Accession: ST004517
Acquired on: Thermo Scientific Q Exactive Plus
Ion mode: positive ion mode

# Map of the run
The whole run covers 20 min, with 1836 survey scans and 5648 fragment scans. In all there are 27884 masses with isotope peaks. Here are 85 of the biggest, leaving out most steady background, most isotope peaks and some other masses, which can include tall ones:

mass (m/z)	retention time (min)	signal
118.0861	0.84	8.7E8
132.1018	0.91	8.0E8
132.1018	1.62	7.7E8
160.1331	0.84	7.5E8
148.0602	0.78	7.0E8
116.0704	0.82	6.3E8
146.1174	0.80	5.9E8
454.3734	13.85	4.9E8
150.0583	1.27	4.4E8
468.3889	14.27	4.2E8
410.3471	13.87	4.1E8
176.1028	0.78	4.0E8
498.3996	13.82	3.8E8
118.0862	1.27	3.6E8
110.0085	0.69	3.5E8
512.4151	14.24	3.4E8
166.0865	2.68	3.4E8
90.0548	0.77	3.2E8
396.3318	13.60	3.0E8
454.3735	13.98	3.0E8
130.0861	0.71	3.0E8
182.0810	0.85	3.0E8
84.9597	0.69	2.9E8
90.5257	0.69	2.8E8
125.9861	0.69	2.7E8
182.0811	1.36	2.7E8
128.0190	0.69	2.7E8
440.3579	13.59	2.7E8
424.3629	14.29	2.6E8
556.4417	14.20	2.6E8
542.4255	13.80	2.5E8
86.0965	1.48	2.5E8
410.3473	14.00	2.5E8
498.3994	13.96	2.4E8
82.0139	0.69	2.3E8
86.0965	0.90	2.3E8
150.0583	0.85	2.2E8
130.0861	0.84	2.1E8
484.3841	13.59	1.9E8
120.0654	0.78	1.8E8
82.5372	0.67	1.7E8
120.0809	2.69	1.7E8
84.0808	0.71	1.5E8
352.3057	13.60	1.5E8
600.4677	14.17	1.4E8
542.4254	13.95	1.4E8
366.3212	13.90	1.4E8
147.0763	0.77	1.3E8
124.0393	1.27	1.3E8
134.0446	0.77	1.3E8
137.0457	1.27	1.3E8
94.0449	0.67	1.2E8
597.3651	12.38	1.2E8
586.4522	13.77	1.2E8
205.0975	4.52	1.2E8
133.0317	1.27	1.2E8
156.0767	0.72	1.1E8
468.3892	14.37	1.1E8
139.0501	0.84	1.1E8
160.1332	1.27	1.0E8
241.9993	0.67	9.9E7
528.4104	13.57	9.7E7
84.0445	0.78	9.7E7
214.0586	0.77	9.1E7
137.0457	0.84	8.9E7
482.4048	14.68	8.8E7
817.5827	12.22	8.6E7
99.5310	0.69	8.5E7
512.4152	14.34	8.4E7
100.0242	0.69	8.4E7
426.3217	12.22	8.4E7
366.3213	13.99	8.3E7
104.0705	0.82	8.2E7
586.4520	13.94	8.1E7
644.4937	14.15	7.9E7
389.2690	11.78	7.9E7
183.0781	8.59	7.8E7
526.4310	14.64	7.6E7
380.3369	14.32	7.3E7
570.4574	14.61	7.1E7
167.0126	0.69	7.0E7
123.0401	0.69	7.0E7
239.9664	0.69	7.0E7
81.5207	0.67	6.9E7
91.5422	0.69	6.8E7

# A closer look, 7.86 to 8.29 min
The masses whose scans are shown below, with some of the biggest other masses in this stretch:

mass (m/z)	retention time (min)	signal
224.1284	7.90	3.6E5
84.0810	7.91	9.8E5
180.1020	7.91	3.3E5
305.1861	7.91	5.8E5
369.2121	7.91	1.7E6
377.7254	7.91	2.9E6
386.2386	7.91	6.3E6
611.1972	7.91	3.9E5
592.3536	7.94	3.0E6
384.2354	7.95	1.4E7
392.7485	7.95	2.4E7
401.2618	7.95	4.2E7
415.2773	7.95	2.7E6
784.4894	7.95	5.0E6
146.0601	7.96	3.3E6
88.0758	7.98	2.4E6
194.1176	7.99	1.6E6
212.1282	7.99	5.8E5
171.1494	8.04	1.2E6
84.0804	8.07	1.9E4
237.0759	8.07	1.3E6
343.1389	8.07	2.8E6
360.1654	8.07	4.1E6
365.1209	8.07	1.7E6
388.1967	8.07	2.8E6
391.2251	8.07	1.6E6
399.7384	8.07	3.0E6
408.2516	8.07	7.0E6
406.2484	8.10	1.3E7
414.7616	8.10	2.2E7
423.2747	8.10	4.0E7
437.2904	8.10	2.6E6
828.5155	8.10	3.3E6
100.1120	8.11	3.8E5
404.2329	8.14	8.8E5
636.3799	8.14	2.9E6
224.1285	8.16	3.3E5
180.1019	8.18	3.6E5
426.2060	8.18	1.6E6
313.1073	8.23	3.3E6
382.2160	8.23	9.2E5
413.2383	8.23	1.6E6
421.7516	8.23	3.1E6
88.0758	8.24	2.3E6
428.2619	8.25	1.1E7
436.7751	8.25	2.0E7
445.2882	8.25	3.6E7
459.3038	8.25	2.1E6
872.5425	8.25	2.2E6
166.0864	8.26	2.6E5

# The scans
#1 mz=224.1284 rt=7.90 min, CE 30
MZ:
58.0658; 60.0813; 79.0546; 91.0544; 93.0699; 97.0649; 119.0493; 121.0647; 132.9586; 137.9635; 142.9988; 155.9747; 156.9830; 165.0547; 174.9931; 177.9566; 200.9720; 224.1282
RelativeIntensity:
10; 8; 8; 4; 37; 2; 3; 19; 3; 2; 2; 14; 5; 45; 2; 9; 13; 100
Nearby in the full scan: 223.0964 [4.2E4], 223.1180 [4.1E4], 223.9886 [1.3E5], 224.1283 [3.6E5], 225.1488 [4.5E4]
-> The ion is C12H18NO3+. Confidence 1.00.
Peaks: 58.0658 C3H8N+ (C9H10O3 lost); 60.0813 C3H10N+ (C9H8O3 lost); 79.0546 C6H7+ (C6H11NO3 lost); 91.0544 C7H7+ (C5H11NO3 lost); 93.0699 C7H9+ (C5H9NO3 lost); 97.0649 C6H9O+ (C6H9NO2 lost); 119.0493 C8H7O+ (C4H11NO2 lost); 121.0647 C8H9O+ (C4H9NO2 lost); 165.0547 C9H9O3+ (C3H9N lost); 224.1282 C12H18NO3+ (precursor)

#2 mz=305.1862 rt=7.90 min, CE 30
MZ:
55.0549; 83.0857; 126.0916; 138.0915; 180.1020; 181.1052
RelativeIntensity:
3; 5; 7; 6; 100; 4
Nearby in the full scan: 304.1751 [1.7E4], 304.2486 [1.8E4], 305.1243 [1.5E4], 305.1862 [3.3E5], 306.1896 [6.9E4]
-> Best formula C17H24N2O3 as [M+H]+; not identified further.
Peaks: 83.0857 C6H11+; 126.0916 C7H12NO+ (C10H13NO2 lost); 138.0915 C8H12NO+ (C9H13NO2 lost); 180.1020 C10H14NO2+ (C7H11NO lost)

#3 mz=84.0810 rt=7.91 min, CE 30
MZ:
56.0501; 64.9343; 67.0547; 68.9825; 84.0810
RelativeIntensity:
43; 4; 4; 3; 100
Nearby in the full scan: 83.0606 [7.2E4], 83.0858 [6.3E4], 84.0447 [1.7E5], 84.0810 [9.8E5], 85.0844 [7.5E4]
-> The ion is C5H10N+. Possibly formed in the source. Confidence 1.00.
Peaks: 56.0501 C3H6N+ (C2H4 lost); 67.0547 C5H7+ (NH3 lost); 84.0810 C5H10N+ (precursor)

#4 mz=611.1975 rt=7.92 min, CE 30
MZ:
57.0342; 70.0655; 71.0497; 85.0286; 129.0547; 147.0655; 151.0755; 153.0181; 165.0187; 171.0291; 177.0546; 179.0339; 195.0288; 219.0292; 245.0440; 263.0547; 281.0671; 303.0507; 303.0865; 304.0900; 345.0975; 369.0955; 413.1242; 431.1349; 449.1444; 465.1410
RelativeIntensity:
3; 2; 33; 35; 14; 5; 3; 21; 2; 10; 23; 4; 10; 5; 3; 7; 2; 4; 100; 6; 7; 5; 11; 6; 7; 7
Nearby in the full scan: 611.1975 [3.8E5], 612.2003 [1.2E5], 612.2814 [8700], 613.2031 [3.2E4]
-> [M+H]+ of C28H34O15: Neohesperidin, COc1ccc(C2CC(=O)c3c(O)cc(OC4OC(CO)C(O)C(O)C4OC4OC(C)C(O)C(O)C4O)cc3O2)cc1O, or an isomer much like it. Confidence 0.95. Likely class: Flavonoids.
Peaks: 71.0497 C4H7O+; 85.0286 C4H5O2+; 129.0547 C6H9O3+; 147.0655 C6H11O4+; 153.0181 C7H5O4+; 171.0291 C7H7O5+; 177.0546 C10H9O3+; 179.0339 C9H7O4+; 195.0288 C9H7O5+; 219.0292 C11H7O5+; 263.0547 C13H11O6+; 303.0865 C16H15O6+; 345.0975 C18H17O7+; 413.1242 C22H21O8+ (C6H14O7 lost); 431.1349 C22H23O9+ (C6H12O6 lost); 449.1444 C22H25O10+ (C6H10O5 lost); 465.1410 C22H25O11+ (C6H10O4 lost)

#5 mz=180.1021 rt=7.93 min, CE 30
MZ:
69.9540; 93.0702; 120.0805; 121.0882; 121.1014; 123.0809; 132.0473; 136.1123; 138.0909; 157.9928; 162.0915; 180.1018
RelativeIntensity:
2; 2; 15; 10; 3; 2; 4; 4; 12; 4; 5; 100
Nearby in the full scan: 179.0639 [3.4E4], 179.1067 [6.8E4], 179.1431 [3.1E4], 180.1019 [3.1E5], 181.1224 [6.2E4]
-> The ion is C10H14NO2+. Confidence 0.99.
Peaks: 93.0702 C7H9+ (C3H5NO2 lost); 120.0805 C8H10N+ (C2H4O2 lost); 121.0882 C8H11N+•; 121.1014 C9H13+ (CHNO2 lost); 123.0809 C8H11O+ (C2H3NO lost); 136.1123 C9H14N+ (CO2 lost); 138.0909 C8H12NO+ (C2H2O lost); 162.0915 C10H12NO+ (H2O lost); 180.1018 C10H14NO2+ (precursor)

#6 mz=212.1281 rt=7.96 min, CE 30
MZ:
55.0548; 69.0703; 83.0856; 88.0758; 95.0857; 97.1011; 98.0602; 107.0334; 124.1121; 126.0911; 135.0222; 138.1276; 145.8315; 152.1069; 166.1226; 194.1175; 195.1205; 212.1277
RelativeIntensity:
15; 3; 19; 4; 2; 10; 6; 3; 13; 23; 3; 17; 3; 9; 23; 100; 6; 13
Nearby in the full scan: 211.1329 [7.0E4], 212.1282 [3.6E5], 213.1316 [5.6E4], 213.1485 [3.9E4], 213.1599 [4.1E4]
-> Ion C11H18NO3+, likely [M+H]+ of C11H17NO3; structure open. Confidence 0.85.
Peaks: 55.0548 C4H7+ (C7H11NO3 lost); 83.0856 C6H11+ (C5H7NO3 lost); 88.0758 C4H10NO+ (C7H8O2 lost); 97.1011 C7H13+ (C4H5NO3 lost); 98.0602 C5H8NO+ (C6H10O2 lost); 124.1121 C8H14N+ (C3H4O3 lost); 126.0911 C7H12NO+ (C4H6O2 lost); 138.1276 C9H16N+ (C2H2O3 lost); 152.1069 C9H14NO+ (C2H4O2 lost); 166.1226 C10H16NO+ (CH2O2 lost); 194.1175 C11H16NO2+ (H2O lost); 212.1277 C11H18NO3+ (precursor)

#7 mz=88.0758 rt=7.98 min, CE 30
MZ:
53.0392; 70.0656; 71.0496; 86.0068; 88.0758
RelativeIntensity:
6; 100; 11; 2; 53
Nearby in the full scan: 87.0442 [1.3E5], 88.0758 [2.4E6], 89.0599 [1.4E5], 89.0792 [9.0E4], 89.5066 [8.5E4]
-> Ion C4H10NO+, likely [M+H]+ of C4H9NO; structure open. Confidence 0.96.
Structure candidates for C4H9NO [M+H]+, most likely first: 3-iminobutan-2-ol, CC(=N)C(C)O 0.13; 4-iminobutan-2-ol, CC(O)CC=N 0.08; 4-iminobutan-1-ol, N=CCCCO 0.05; none of these 0.74
Peaks: 53.0392 C4H5+ (H2O + NH3 lost); 70.0656 C4H8N+ (H2O lost); 71.0496 C4H7O+ (NH3 lost); 88.0758 C4H10NO+ (precursor)

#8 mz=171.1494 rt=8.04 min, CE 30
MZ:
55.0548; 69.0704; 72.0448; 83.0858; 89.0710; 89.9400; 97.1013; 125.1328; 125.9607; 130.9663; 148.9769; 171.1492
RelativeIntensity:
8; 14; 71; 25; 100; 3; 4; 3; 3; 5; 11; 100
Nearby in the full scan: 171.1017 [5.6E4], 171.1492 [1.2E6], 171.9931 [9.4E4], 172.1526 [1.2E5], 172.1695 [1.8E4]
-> Ion C9H19N2O+, likely [M+H]+ of C9H18N2O; structure open. Confidence 0.89.
Structure candidates for C9H18N2O [M+H]+, most likely first: 3-Cyclohexyl-1,1-dimethylurea, CN(C)C(=O)NC1CCCCC1 0.28; none of these 0.72
Peaks: 55.0548 C4H7+ (C5H12N2O lost); 69.0704 C5H9+ (C4H10N2O lost); 72.0448 C3H6NO+ (C6H13N lost); 83.0858 C6H11+ (C3H8N2O lost); 89.0710 C3H9N2O+ (C6H10 lost); 97.1013 C7H13+ (C2H6N2O lost); 171.1492 C9H19N2O+ (precursor)

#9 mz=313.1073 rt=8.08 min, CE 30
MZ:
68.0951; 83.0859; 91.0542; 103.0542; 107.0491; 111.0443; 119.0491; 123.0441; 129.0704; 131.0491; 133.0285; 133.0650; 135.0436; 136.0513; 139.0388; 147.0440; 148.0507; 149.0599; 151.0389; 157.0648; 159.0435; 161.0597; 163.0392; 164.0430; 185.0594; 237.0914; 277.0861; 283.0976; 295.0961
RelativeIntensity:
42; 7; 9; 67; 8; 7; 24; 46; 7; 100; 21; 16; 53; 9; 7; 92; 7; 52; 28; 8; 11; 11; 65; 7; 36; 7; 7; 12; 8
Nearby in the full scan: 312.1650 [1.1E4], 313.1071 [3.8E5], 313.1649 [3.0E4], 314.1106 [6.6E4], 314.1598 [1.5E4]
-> The ion is C18H17O5+. Confidence 1.00.
Peaks: 83.0859 C6H11+; 91.0542 C7H7+; 103.0542 C8H7+; 107.0491 C7H7O+; 111.0443 C6H7O2+; 119.0491 C8H7O+ (C10H10O4 lost); 123.0441 C7H7O2+ (C11H10O3 lost); 129.0704 C10H9+ (C8H8O5 lost); 131.0491 C9H7O+ (C9H10O4 lost); 133.0285 C8H5O2+ (C10H12O3 lost); 133.0650 C9H9O+ (C9H8O4 lost); 135.0436 C8H7O2+ (C10H10O3 lost); 139.0388 C7H7O3+ (C11H10O2 lost); 147.0440 C9H7O2+ (C9H10O3 lost); 149.0599 C9H9O2+ (C9H8O3 lost); 151.0389 C8H7O3+ (C10H10O2 lost); 157.0648 C11H9O+ (C7H8O4 lost); 159.0435 C10H7O2+ (C8H10O3 lost); 161.0597 C10H9O2+ (C8H8O3 lost); 163.0392 C9H7O3+ (C9H10O2 lost); 185.0594 C12H9O2+ (C6H8O3 lost); 237.0914 C16H13O2+ (C2H4O3 lost); 277.0861 C18H13O3+ (2 H2O lost); 283.0976 C17H15O4+ (CH2O lost); 295.0961 C18H15O4+ (H2O lost)

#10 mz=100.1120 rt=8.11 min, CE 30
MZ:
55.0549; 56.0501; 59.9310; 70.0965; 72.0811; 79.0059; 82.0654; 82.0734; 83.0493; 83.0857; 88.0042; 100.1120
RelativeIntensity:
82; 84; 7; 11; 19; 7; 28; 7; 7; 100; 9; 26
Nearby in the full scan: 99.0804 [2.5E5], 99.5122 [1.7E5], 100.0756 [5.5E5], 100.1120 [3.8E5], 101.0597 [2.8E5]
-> Ion C6H14N+, likely [M+H]+ of C6H13N; structure open. Confidence 0.98.
Structure candidates for C6H13N [M+H]+, most likely first: Cyclohexylamine, NC1CCCCC1 0.44; none of these 0.56
Peaks: 55.0549 C4H7+ (C2H7N lost); 56.0501 C3H6N+ (C3H8 lost); 72.0811 C4H10N+ (C2H4 lost); 83.0857 C6H11+ (NH3 lost); 100.1120 C6H14N+ (precursor)

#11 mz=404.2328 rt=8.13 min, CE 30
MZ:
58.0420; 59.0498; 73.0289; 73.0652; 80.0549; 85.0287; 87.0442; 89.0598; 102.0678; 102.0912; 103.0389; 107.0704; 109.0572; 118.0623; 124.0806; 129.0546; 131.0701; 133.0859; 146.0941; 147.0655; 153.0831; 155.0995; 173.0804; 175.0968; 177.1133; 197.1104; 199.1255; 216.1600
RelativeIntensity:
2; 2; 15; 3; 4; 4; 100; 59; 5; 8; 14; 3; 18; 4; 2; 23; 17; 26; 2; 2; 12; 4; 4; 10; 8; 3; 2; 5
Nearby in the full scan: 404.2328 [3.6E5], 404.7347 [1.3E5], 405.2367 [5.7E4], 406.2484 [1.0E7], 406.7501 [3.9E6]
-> Low-mass fragments fit 133.0859 C6H13O3+, 131.0701 C6H11O3+, 129.0546 C6H9O3+, 103.0389 C4H7O3+, 102.0912 C5H12NO+, 89.0598 C4H9O2+, 87.0442 C4H7O2+, 73.0289 C3H5O2+. Tentative formulas, best first: C16H40NO6P2+ 0.32. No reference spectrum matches.

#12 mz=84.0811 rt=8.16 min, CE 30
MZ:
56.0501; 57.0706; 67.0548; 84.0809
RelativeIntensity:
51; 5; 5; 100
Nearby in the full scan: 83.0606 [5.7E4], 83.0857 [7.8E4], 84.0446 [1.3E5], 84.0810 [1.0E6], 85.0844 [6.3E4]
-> The ion is C5H10N+. Confidence 1.00.
Structure candidates for C5H9N [M+H]+, most likely first: Pentanenitrile, CCCCC#N 0.12; 2-methyl-1-pyrroline, CC1=NCCC1 0.04; 2-Methylbutyronitrile, CCC(C)C#N 0.03; none of these 0.81
Peaks: 56.0501 C3H6N+ (C2H4 lost); 57.0706 C4H9+ (HCN lost); 67.0548 C5H7+ (NH3 lost); 84.0809 C5H10N+ (precursor)

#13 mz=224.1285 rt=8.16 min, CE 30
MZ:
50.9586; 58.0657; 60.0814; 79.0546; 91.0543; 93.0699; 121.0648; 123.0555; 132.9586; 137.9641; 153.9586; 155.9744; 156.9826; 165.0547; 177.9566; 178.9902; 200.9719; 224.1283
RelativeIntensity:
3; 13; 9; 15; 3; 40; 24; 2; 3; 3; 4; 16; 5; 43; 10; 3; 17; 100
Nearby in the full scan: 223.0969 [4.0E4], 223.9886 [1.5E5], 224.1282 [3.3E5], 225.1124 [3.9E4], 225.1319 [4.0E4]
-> The ion is C12H18NO3+. Confidence 1.00.
Peaks: 58.0657 C3H8N+ (C9H10O3 lost); 60.0814 C3H10N+ (C9H8O3 lost); 79.0546 C6H7+ (C6H11NO3 lost); 91.0543 C7H7+ (C5H11NO3 lost); 93.0699 C7H9+ (C5H9NO3 lost); 121.0648 C8H9O+ (C4H9NO2 lost); 165.0547 C9H9O3+ (C3H9N lost); 224.1283 C12H18NO3+ (precursor)

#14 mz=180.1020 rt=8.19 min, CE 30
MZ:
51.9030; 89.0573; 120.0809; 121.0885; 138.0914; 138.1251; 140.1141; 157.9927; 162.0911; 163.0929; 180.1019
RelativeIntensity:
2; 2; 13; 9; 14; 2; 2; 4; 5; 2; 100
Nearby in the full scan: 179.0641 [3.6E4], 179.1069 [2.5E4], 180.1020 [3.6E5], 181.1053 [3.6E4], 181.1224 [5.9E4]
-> The ion is C10H14NO2+. This scan alone may not settle the call. Confidence 0.97.
Peaks: 120.0809 C8H10N+ (C2H4O2 lost); 121.0885 C8H11N+•; 138.0914 C8H12NO+ (C2H2O lost); 162.0911 C10H12NO+ (H2O lost); 180.1019 C10H14NO2+ (precursor)

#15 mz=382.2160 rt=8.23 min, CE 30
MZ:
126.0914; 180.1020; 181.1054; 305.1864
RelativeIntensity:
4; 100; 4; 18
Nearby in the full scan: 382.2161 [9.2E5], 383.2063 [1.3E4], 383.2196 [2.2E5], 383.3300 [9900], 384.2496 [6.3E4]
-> Level 4: C19H31N3O3S | [M+H]+.
Peaks: 126.0914 C7H12NO+; 180.1020 C10H14NO2+; 305.1864 C17H25N2O3+ (C2H7NS lost)

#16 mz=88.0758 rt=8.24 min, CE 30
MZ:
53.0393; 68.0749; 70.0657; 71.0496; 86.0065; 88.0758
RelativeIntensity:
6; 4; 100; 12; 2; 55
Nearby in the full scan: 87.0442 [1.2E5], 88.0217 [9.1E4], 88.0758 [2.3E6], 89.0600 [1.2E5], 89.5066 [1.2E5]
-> Ion C4H10NO+, likely [M+H]+ of C4H9NO; structure open. Confidence 0.95.
Structure candidates for C4H9NO [M+H]+, most likely first: 3-iminobutan-2-ol, CC(=N)C(C)O 0.13; 4-iminobutan-2-ol, CC(O)CC=N 0.08; 4-iminobutan-1-ol, N=CCCCO 0.05; none of these 0.74
Peaks: 53.0393 C4H5+ (H2O + NH3 lost); 70.0657 C4H8N+ (H2O lost); 71.0496 C4H7O+ (NH3 lost); 88.0758 C4H10NO+ (precursor)

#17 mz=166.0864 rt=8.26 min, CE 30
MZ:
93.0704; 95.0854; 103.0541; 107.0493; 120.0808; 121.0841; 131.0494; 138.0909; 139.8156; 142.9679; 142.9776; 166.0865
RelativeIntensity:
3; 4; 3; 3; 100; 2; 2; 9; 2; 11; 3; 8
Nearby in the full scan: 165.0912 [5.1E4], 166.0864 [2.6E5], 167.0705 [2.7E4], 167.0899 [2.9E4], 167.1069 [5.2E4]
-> The ion is C9H12NO2+. Confidence 1.00. Likely class: Carboxylic acids and derivatives. Possibly formed in the source.
Peaks: 95.0854 C7H11+ (C2HNO2 lost); 120.0808 C8H10N+ (CH2O2 lost); 138.0909 C8H12NO+ (CO lost); 166.0865 C9H12NO2+ (precursor)

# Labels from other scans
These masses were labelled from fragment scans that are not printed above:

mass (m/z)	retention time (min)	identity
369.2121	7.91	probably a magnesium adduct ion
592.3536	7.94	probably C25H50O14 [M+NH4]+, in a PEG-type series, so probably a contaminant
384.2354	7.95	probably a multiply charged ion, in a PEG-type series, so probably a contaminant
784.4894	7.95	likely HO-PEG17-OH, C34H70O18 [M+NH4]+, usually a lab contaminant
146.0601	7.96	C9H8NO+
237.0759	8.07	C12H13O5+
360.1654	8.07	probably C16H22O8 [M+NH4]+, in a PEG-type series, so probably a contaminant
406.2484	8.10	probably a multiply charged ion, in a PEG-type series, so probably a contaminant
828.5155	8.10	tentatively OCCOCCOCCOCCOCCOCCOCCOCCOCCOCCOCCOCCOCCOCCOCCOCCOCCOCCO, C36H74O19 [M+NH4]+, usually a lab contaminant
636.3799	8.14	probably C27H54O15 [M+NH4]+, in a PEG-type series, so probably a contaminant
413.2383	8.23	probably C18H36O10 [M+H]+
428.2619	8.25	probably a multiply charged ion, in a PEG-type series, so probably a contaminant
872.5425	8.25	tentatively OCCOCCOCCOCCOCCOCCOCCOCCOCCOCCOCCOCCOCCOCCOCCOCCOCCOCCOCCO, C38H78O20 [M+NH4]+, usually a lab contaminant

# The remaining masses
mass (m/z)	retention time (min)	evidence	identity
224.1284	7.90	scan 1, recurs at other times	C12H18NO3+ (perhaps background, or a peak's tail)
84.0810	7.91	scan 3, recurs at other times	C5H10N+ (perhaps background, or a peak's tail)
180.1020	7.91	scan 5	C10H14NO2+
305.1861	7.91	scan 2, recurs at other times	probably C17H24N2O3 [M+H]+ (perhaps background, or a peak's tail)
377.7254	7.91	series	likely a PEG-type polymer or detergent, in a series with steps of C2H4O
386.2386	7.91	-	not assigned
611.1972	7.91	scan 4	Neohesperidin or an isomer, C28H34O15 [M+H]+
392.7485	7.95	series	likely a PEG-type polymer or detergent, in a series with steps of C2H4O
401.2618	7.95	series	likely a PEG-type polymer or detergent, in a series with steps of C2H4O
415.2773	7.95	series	likely a PEG-type polymer or detergent, in a series with steps of C2H4O
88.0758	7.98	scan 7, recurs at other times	probably C4H9NO [M+H]+ (perhaps background, or a peak's tail)
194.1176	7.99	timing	probably [M+H-H2O]+ of the molecule that gives 212.1282 (C11H17NO3)
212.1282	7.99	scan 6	probably C11H17NO3 [M+H]+
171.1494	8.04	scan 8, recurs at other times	probably C9H18N2O [M+H]+ (perhaps background, or a peak's tail)
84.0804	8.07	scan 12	C5H10N+
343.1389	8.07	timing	probably [M+H]+ of the molecule that gives 360.1654 (C16H22O8), in a PEG-type series, so probably a contaminant
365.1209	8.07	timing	probably [M+Na]+ of the molecule that gives 360.1654 (C16H22O8), in a PEG-type series, so probably a contaminant
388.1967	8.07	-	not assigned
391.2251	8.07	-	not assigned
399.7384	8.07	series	likely a PEG-type polymer or detergent, in a series with steps of C2H4O
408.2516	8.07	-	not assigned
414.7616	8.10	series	likely a PEG-type polymer or detergent, in a series with steps of C2H4O
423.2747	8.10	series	likely a PEG-type polymer or detergent, in a series with steps of C2H4O
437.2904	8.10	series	likely a PEG-type polymer or detergent, in a series with steps of C2H4O
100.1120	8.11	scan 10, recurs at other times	probably C6H13N [M+H]+ (perhaps background, or a peak's tail)
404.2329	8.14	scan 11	not assigned
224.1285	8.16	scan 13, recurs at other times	C12H18NO3+ (perhaps background, or a peak's tail)
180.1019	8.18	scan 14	probably C10H14NO2+
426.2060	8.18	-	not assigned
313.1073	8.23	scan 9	C18H17O5+
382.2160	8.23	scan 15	probably C19H31N3O3S [M+H]+
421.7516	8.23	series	likely a PEG-type polymer or detergent, in a series with steps of C2H4O
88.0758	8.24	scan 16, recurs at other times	probably C4H9NO [M+H]+ (perhaps background, or a peak's tail)
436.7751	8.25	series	likely a PEG-type polymer or detergent, in a series with steps of C2H4O
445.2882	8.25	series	likely a PEG-type polymer or detergent, in a series with steps of C2H4O
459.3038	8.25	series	likely a PEG-type polymer or detergent, in a series with steps of C2H4O
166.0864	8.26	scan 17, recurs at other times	C9H12NO2+ (perhaps background, or a peak's tail)

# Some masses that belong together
- At 7.99 min, 2 masses probably come from one molecule, C11H17NO3: 212.1282 [M+H]+ and 194.1176 [M+H-H2O]+.
- At 8.07 min, 3 masses probably come from one molecule, C16H22O8, in a PEG-type series, so probably a contaminant: 360.1654 [M+NH4]+, 343.1389 [M+H]+ and 365.1209 [M+Na]+.